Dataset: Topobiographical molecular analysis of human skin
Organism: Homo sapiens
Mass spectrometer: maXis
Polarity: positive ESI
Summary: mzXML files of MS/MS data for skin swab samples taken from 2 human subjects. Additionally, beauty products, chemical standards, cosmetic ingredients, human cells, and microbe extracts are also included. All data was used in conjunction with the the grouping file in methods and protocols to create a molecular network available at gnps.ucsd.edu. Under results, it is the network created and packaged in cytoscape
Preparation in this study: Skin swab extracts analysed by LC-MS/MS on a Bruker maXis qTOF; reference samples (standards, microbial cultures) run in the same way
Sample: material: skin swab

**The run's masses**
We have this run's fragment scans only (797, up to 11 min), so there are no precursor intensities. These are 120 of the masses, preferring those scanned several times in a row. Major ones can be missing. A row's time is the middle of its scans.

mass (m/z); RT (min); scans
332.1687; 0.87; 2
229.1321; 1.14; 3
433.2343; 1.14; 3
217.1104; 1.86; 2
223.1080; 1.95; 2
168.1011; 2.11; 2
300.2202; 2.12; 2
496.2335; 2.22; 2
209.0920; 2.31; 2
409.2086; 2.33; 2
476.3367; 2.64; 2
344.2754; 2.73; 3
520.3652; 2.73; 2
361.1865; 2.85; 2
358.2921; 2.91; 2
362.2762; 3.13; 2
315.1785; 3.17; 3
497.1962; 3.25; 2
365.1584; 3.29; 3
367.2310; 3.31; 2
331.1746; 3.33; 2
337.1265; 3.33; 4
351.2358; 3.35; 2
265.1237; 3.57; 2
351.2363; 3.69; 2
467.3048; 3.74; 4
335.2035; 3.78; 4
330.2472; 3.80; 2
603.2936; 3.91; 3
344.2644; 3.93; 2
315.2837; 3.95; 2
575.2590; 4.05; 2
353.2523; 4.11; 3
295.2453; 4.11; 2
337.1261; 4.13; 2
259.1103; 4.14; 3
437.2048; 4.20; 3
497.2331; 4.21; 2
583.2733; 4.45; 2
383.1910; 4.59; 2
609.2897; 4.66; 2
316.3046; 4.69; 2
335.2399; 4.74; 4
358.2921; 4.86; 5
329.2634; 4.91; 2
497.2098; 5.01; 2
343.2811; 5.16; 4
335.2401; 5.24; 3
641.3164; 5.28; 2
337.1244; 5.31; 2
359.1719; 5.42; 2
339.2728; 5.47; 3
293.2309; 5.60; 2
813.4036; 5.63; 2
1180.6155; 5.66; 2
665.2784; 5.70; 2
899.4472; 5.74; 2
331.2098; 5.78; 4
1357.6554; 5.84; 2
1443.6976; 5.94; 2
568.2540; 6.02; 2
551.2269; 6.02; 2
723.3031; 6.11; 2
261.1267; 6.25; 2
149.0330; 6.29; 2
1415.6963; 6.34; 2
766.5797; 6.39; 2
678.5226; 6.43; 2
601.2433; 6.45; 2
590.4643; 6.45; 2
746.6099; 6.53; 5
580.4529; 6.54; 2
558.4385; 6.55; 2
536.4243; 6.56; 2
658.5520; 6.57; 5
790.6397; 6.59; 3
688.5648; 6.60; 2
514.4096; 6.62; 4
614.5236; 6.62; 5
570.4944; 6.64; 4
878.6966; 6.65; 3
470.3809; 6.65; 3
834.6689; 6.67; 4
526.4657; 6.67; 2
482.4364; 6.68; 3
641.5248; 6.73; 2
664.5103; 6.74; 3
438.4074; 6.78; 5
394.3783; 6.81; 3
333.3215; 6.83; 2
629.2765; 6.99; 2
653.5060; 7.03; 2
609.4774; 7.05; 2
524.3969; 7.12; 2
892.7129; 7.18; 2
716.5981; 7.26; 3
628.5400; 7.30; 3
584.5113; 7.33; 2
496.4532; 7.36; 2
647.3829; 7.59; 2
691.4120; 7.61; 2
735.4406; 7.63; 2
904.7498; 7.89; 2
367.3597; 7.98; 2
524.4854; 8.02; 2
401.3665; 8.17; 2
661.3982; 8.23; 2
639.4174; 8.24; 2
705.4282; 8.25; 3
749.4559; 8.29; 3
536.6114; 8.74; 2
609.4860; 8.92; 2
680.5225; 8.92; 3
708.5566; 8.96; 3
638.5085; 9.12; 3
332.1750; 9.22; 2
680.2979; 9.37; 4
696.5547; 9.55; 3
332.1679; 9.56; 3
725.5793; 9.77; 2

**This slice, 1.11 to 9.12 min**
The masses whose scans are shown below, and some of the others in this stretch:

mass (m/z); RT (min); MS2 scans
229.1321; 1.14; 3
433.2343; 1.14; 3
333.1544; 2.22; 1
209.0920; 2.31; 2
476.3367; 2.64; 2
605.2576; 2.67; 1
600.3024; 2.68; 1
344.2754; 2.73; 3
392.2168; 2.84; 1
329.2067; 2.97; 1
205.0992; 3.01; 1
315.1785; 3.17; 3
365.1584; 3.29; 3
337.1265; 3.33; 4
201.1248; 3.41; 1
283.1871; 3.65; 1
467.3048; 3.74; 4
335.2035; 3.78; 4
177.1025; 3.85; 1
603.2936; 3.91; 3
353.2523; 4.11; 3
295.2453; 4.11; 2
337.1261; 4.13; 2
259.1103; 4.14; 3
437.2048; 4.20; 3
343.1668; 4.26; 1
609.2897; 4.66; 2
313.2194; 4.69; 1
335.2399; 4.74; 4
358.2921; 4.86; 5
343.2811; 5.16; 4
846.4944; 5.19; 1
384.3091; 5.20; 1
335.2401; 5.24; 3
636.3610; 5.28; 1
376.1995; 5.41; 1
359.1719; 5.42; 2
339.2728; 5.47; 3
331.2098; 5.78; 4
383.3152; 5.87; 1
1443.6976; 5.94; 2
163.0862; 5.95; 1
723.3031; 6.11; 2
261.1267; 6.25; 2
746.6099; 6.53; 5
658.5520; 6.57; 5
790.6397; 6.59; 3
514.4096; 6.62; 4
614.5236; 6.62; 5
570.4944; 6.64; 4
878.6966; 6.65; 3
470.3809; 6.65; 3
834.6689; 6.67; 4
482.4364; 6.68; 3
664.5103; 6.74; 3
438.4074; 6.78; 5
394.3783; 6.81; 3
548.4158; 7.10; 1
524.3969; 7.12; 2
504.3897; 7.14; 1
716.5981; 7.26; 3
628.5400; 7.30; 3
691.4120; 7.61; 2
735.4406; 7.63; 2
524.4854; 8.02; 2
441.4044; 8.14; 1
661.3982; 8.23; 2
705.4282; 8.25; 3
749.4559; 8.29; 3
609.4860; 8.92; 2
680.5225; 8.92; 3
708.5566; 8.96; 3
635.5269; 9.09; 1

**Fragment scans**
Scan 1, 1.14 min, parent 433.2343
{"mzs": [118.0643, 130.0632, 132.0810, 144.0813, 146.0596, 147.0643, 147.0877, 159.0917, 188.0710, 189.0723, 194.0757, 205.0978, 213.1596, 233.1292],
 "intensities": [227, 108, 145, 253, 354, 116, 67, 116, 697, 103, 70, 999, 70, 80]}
C23H33N2O6+; most likely C23H32N2O6 as [M+H]+. No structure assigned. Likely class: Carboxylic acids and derivatives.
Peaks: m/z 213.1596 C11H21N2O2+; m/z 188.0710 C11H10NO2+; m/z 159.0917 C10H11N2+; m/z 146.0596 C9H8NO+; m/z 144.0813 C10H10N+; m/z 132.0810 C9H10N+; m/z 130.0632 C9H8N+; m/z 118.0643 C8H8N+

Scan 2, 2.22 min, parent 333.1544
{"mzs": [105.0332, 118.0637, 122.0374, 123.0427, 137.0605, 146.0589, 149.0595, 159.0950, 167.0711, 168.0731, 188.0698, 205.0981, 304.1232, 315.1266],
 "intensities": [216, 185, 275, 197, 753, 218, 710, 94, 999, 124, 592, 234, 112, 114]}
Best ion formula, uncertain: C15H25O8+. This scan alone may not settle the call.
Peaks: m/z 167.0711 C9H11O3+; m/z 149.0595 C9H9O2+; m/z 137.0605 C8H9O2+; m/z 123.0427 C7H7O2+; m/z 105.0332 C7H5O+

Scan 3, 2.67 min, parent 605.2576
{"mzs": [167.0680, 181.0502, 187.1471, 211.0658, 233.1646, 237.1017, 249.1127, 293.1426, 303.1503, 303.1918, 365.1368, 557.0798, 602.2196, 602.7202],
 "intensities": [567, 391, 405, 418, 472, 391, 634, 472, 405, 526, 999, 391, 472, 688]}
Best ion formula, uncertain: C29H42NaO12+. Another ion of the same compound would help confirm this.

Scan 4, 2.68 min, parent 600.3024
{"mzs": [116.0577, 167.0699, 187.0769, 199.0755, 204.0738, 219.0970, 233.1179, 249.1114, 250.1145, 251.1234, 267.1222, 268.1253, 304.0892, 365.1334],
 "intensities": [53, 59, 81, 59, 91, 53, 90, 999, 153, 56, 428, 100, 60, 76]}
C29H46NO12+; most likely C29H42O12 as [M+NH4]+. No structure assigned.
Peaks: m/z 304.0892 C8H18NO11+; m/z 267.1222 C14H19O5+; m/z 251.1234 C14H19O4+; m/z 249.1114 C14H17O4+; m/z 233.1179 C14H17O3+; m/z 199.0755 C13H11O2+; m/z 167.0699 C9H11O3+

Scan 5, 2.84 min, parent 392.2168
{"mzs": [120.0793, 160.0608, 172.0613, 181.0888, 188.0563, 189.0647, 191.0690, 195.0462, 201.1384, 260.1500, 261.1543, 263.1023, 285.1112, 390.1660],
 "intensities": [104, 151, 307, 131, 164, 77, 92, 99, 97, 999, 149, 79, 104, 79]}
Best ion formula, uncertain: C20H30N3O5+. This spectrum alone may not be enough to confirm it.
Peaks: m/z 285.1112 C17H17O4+; m/z 201.1384 C13H17N2+; m/z 191.0690 C11H11O3+; m/z 189.0647 C10H9N2O2+; m/z 172.0613 C7H10NO4+; m/z 160.0608 C6H10NO4+; m/z 120.0793 C8H10N+

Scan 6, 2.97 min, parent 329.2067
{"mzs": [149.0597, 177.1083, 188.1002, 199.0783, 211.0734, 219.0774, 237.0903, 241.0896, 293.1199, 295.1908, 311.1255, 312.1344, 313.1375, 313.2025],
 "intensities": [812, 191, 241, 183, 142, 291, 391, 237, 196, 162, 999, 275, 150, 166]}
Best ion formula, uncertain: C16H29N2O5+. This scan alone may not settle the call. Much of the strong signal is not assigned to this ion.

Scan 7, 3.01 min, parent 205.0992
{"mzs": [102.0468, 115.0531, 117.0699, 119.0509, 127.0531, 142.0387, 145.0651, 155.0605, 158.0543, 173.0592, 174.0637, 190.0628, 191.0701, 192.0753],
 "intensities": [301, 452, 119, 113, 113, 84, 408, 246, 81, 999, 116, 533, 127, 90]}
Best ion formula, uncertain: C11H13N2O2+.

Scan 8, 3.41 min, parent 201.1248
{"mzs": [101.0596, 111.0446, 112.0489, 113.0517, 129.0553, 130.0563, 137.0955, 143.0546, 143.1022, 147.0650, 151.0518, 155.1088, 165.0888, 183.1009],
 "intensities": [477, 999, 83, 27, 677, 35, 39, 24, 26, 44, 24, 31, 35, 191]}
Best ion formula, uncertain: C9H17N2O3+.
Peaks: m/z 129.0553 C6H9O3+ loss of C3H8N2; m/z 111.0446 C6H7O2+ loss of C3H10N2O; m/z 101.0596 C5H9O2+

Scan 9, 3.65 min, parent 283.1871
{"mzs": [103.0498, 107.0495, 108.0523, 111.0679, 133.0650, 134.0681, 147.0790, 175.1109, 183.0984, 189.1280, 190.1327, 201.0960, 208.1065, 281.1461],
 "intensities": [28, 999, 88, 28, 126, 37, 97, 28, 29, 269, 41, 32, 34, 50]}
Best ion formula, uncertain: C16H27O4+. This scan alone may not settle the call.
Peaks: m/z 189.1280 C13H17O+; m/z 147.0790 C10H11O+; m/z 133.0650 C9H9O+; m/z 107.0495 C7H7O+

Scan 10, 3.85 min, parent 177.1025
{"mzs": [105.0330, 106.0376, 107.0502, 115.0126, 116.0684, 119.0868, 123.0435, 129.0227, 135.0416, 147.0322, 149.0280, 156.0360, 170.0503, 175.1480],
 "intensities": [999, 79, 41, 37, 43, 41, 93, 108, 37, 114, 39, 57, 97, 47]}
Best ion formula, uncertain: C10H13N2O+. Another ion of the same compound would help confirm this.
Peaks: m/z 107.0502 C7H7O+ loss of C3H6N2; m/z 105.0330 C7H5O+ loss of C3H8N2

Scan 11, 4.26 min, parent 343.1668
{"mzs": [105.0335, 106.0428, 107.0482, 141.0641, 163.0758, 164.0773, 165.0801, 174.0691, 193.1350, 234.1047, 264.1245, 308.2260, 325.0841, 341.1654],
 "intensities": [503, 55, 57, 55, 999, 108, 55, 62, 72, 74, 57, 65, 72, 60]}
Best ion formula, uncertain: C19H23N2O4+.
Peaks: m/z 163.0758 C10H11O2+; m/z 141.0641 C6H9N2O2+; m/z 107.0482 C7H7O+; m/z 105.0335 C7H5O+

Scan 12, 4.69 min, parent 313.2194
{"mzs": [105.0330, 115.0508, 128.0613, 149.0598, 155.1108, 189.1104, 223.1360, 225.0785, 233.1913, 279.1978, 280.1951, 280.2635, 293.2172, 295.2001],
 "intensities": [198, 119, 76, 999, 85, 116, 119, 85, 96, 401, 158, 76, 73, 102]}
Best ion formula, uncertain: C21H29O2+.
Peaks: m/z 233.1913 C16H25O+ loss of C5H4O; m/z 149.0598 C9H9O2+; m/z 105.0330 C7H5O+

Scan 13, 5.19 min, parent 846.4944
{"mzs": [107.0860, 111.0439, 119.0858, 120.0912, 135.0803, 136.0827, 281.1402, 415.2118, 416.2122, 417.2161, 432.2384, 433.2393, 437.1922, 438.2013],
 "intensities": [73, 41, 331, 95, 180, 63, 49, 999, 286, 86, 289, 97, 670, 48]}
[2M+NH4]+ of C27H30N2O2; best candidate, uncertain: Asimadoline, CN(C(=O)C(c1ccccc1)c1ccccc1)C(CN1CCC(O)C1)c1ccccc1. Another ion of the same compound would help confirm this.
Peaks: m/z 438.2013 C29H28NO3+; m/z 281.1402 C16H17N4O+; m/z 135.0803 C9H11O+; m/z 119.0858 C9H11+; m/z 111.0439 C6H7O2+; m/z 107.0860 C8H11+

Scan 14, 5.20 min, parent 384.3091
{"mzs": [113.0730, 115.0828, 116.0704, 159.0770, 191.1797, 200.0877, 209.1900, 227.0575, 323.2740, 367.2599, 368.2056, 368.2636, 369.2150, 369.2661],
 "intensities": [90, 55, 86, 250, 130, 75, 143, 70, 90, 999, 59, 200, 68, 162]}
Best ion formula, uncertain: C20H43NNaO4+. Another ion of the same compound would help confirm this. Much of the strong signal is not assigned to this ion.

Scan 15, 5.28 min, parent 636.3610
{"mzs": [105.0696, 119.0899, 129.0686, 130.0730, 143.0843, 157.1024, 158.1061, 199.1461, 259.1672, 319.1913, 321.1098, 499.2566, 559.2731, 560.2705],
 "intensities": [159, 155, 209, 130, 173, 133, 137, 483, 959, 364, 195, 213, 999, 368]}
Best ion formula, uncertain: C30H54NO13+. This scan alone may not settle the call.
Peaks: m/z 559.2731 C27H43O12+; m/z 321.1098 C20H17O4+; m/z 259.1672 C17H23O2+; m/z 199.1461 C15H19+; m/z 143.0843 C11H11+; m/z 129.0686 C10H9+; m/z 105.0696 C8H9+

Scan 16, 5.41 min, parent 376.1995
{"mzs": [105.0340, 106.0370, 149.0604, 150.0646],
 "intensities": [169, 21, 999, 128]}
C17H30NO8+; most likely C17H26O8 as [M+NH4]+. No structure assigned. Likely class: Benzene and substituted derivatives.
Structure candidates for C17H26O8 [M+NH4]+, most likely first: O=C(OCCOCCOCCOCCOCCOO)c1ccccc1 (in silico), p=0.11; other, p=0.89
Peaks: m/z 149.0604 C9H9O2+; m/z 105.0340 C7H5O+

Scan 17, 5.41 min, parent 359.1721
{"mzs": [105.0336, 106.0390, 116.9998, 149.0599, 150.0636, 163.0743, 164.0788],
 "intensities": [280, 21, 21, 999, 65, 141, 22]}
Comes out with scan 16, and the two masses fit one molecule, C17H26O8, as [M+NH4]+ there and [M+H]+ here. That would make the ion C17H27O8+.
Peaks: m/z 163.0743 C10H11O2+; m/z 149.0599 C9H9O2+; m/z 105.0336 C7H5O+

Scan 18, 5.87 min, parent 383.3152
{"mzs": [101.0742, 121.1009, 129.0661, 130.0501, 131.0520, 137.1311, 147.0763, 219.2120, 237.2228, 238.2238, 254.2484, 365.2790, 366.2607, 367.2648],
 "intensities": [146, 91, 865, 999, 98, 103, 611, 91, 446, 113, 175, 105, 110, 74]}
Best ion formula, uncertain: C23H43O4+. Another ion of the same compound would help confirm this. Much of the strong signal is not assigned to this ion.

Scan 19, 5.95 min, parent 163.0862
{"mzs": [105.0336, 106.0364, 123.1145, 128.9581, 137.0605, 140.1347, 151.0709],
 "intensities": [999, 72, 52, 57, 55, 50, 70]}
Best ion formula, uncertain: C9H11N2O+. This scan alone may not settle the call.
Peaks: m/z 105.0336 C7H5O+ loss of C2H6N2

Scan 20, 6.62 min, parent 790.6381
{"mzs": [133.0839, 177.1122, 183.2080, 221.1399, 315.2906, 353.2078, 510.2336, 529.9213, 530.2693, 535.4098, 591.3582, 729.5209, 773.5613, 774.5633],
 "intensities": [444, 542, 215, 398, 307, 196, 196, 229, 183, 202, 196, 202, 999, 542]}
Best ion formula, uncertain: C44H89NO8P+. This scan alone may not settle the call.

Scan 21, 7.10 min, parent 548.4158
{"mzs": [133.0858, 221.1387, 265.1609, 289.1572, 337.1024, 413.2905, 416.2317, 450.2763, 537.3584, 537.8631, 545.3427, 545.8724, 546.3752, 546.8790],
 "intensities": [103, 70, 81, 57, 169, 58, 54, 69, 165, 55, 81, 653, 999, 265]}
Best ion formula, uncertain: C27H59NNaO8+. Another ion of the same compound would help confirm this. Much of the strong signal is not assigned to this ion.

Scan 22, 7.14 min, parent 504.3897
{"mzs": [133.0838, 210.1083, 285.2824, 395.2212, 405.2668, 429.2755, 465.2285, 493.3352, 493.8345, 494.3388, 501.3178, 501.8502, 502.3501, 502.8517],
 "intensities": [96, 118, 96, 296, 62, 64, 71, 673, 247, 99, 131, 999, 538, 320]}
Best ion formula, uncertain: C25H55NNaO7+. Another ion of the same compound would help confirm this. Much of the strong signal is not assigned to this ion.

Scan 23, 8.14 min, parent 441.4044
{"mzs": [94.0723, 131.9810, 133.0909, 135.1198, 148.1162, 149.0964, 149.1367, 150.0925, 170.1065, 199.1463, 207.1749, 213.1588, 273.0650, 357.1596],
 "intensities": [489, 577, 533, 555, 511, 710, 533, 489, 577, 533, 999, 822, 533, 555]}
Best ion formula, uncertain: C31H53O+. This scan alone may not settle the call.

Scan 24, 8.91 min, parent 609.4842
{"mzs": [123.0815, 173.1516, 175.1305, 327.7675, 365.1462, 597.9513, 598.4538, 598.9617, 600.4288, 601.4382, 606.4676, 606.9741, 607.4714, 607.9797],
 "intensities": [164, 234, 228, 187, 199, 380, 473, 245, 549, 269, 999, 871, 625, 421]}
Best ion formula, uncertain: C35H65N2O6+. Another ion of the same compound would help confirm this. Much of the strong signal is not assigned to this ion.

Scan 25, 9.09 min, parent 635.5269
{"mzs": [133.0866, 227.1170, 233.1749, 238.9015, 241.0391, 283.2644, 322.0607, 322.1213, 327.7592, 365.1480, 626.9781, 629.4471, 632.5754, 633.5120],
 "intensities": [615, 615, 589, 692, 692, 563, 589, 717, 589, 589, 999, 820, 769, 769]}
Best ion formula, uncertain: C39H71O6+. This scan alone may not settle the call.

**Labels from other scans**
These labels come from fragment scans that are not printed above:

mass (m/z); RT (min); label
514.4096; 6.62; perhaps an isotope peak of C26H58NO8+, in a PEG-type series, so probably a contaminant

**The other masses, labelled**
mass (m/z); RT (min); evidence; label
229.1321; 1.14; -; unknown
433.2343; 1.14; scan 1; probably C23H32N2O6 [M+H]+
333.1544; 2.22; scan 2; tentatively C15H25O8+
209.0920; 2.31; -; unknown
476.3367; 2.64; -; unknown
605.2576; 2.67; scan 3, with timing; probably [M+Na]+ of the molecule that gives 600.3024 (C29H42O12)
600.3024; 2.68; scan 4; probably C29H42O12 [M+NH4]+
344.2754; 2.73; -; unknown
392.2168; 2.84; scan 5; tentatively C20H30N3O5+
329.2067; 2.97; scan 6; tentatively C16H29N2O5+ (the spectrum may be mixed)
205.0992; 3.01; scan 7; tentatively C11H13N2O2+
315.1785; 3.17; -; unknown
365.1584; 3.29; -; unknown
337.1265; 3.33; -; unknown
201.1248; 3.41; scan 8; tentatively C9H17N2O3+
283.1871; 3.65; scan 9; tentatively C16H27O4+
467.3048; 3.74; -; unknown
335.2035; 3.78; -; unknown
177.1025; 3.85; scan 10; tentatively C10H13N2O+
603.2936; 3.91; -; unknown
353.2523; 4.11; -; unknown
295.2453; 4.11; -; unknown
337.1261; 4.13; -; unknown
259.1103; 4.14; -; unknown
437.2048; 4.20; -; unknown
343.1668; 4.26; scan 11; tentatively C19H23N2O4+
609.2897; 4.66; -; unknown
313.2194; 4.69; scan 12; tentatively C21H29O2+
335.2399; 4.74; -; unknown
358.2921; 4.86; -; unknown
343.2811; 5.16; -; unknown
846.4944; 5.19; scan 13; tentatively Asimadoline, C27H30N2O2 [2M+NH4]+
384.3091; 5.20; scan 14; tentatively C20H43NNaO4+ (the spectrum may be mixed)
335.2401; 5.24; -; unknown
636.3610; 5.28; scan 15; tentatively C30H54NO13+
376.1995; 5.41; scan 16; probably C17H26O8 [M+NH4]+
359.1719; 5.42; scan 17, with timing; probably [M+H]+ of the molecule that gives 376.1995 (C17H26O8)
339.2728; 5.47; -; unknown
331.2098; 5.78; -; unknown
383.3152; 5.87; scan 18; tentatively C23H43O4+ (the spectrum may be mixed)
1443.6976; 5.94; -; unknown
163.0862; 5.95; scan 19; tentatively C9H11N2O+
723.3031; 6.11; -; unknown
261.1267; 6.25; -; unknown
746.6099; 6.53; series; probably a PEG-type polymer or detergent, one of a series 44.026 Da apart in neutral mass
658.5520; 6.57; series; probably a PEG-type polymer or detergent, one of a series 44.026 Da apart in neutral mass
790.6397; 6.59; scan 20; tentatively C44H89NO8P+, in a PEG-type series, so probably a contaminant
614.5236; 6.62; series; probably a PEG-type polymer or detergent, one of a series 44.026 Da apart in neutral mass
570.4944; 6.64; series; probably a PEG-type polymer or detergent, one of a series 44.026 Da apart in neutral mass
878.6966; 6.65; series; probably a PEG-type polymer or detergent, one of a series 44.026 Da apart in neutral mass
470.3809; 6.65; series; probably a PEG-type polymer or detergent, one of a series 44.026 Da apart in neutral mass
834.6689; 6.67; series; probably a PEG-type polymer or detergent, one of a series 44.026 Da apart in neutral mass
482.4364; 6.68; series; probably a PEG-type polymer or detergent, one of a series 44.026 Da apart in neutral mass
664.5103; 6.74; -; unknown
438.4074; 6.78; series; probably a PEG-type polymer or detergent, one of a series 44.026 Da apart in neutral mass
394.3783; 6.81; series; probably a PEG-type polymer or detergent, one of a series 44.026 Da apart in neutral mass
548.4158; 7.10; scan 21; tentatively C27H59NNaO8+ (the spectrum may be mixed)
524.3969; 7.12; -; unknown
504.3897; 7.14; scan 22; tentatively C25H55NNaO7+ (the spectrum may be mixed)
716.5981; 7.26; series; probably a PEG-type polymer or detergent, one of a series 44.026 Da apart in neutral mass
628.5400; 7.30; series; probably a PEG-type polymer or detergent, one of a series 44.026 Da apart in neutral mass
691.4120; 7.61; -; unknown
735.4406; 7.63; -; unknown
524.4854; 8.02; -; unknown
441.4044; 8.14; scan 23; tentatively C31H53O+
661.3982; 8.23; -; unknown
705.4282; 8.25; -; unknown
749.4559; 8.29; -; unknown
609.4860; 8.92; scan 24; tentatively C35H65N2O6+ (the spectrum may be mixed)
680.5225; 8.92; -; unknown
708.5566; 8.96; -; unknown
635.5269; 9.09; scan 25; tentatively C39H71O6+

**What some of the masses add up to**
- At 2.68 min, 2 masses probably come from one molecule, C29H42O12: 600.3024 [M+NH4]+ and 605.2576 [M+Na]+.
- At 5.41 min, 2 masses probably come from one molecule, C17H26O8: 376.1995 [M+NH4]+ and 359.1719 [M+H]+.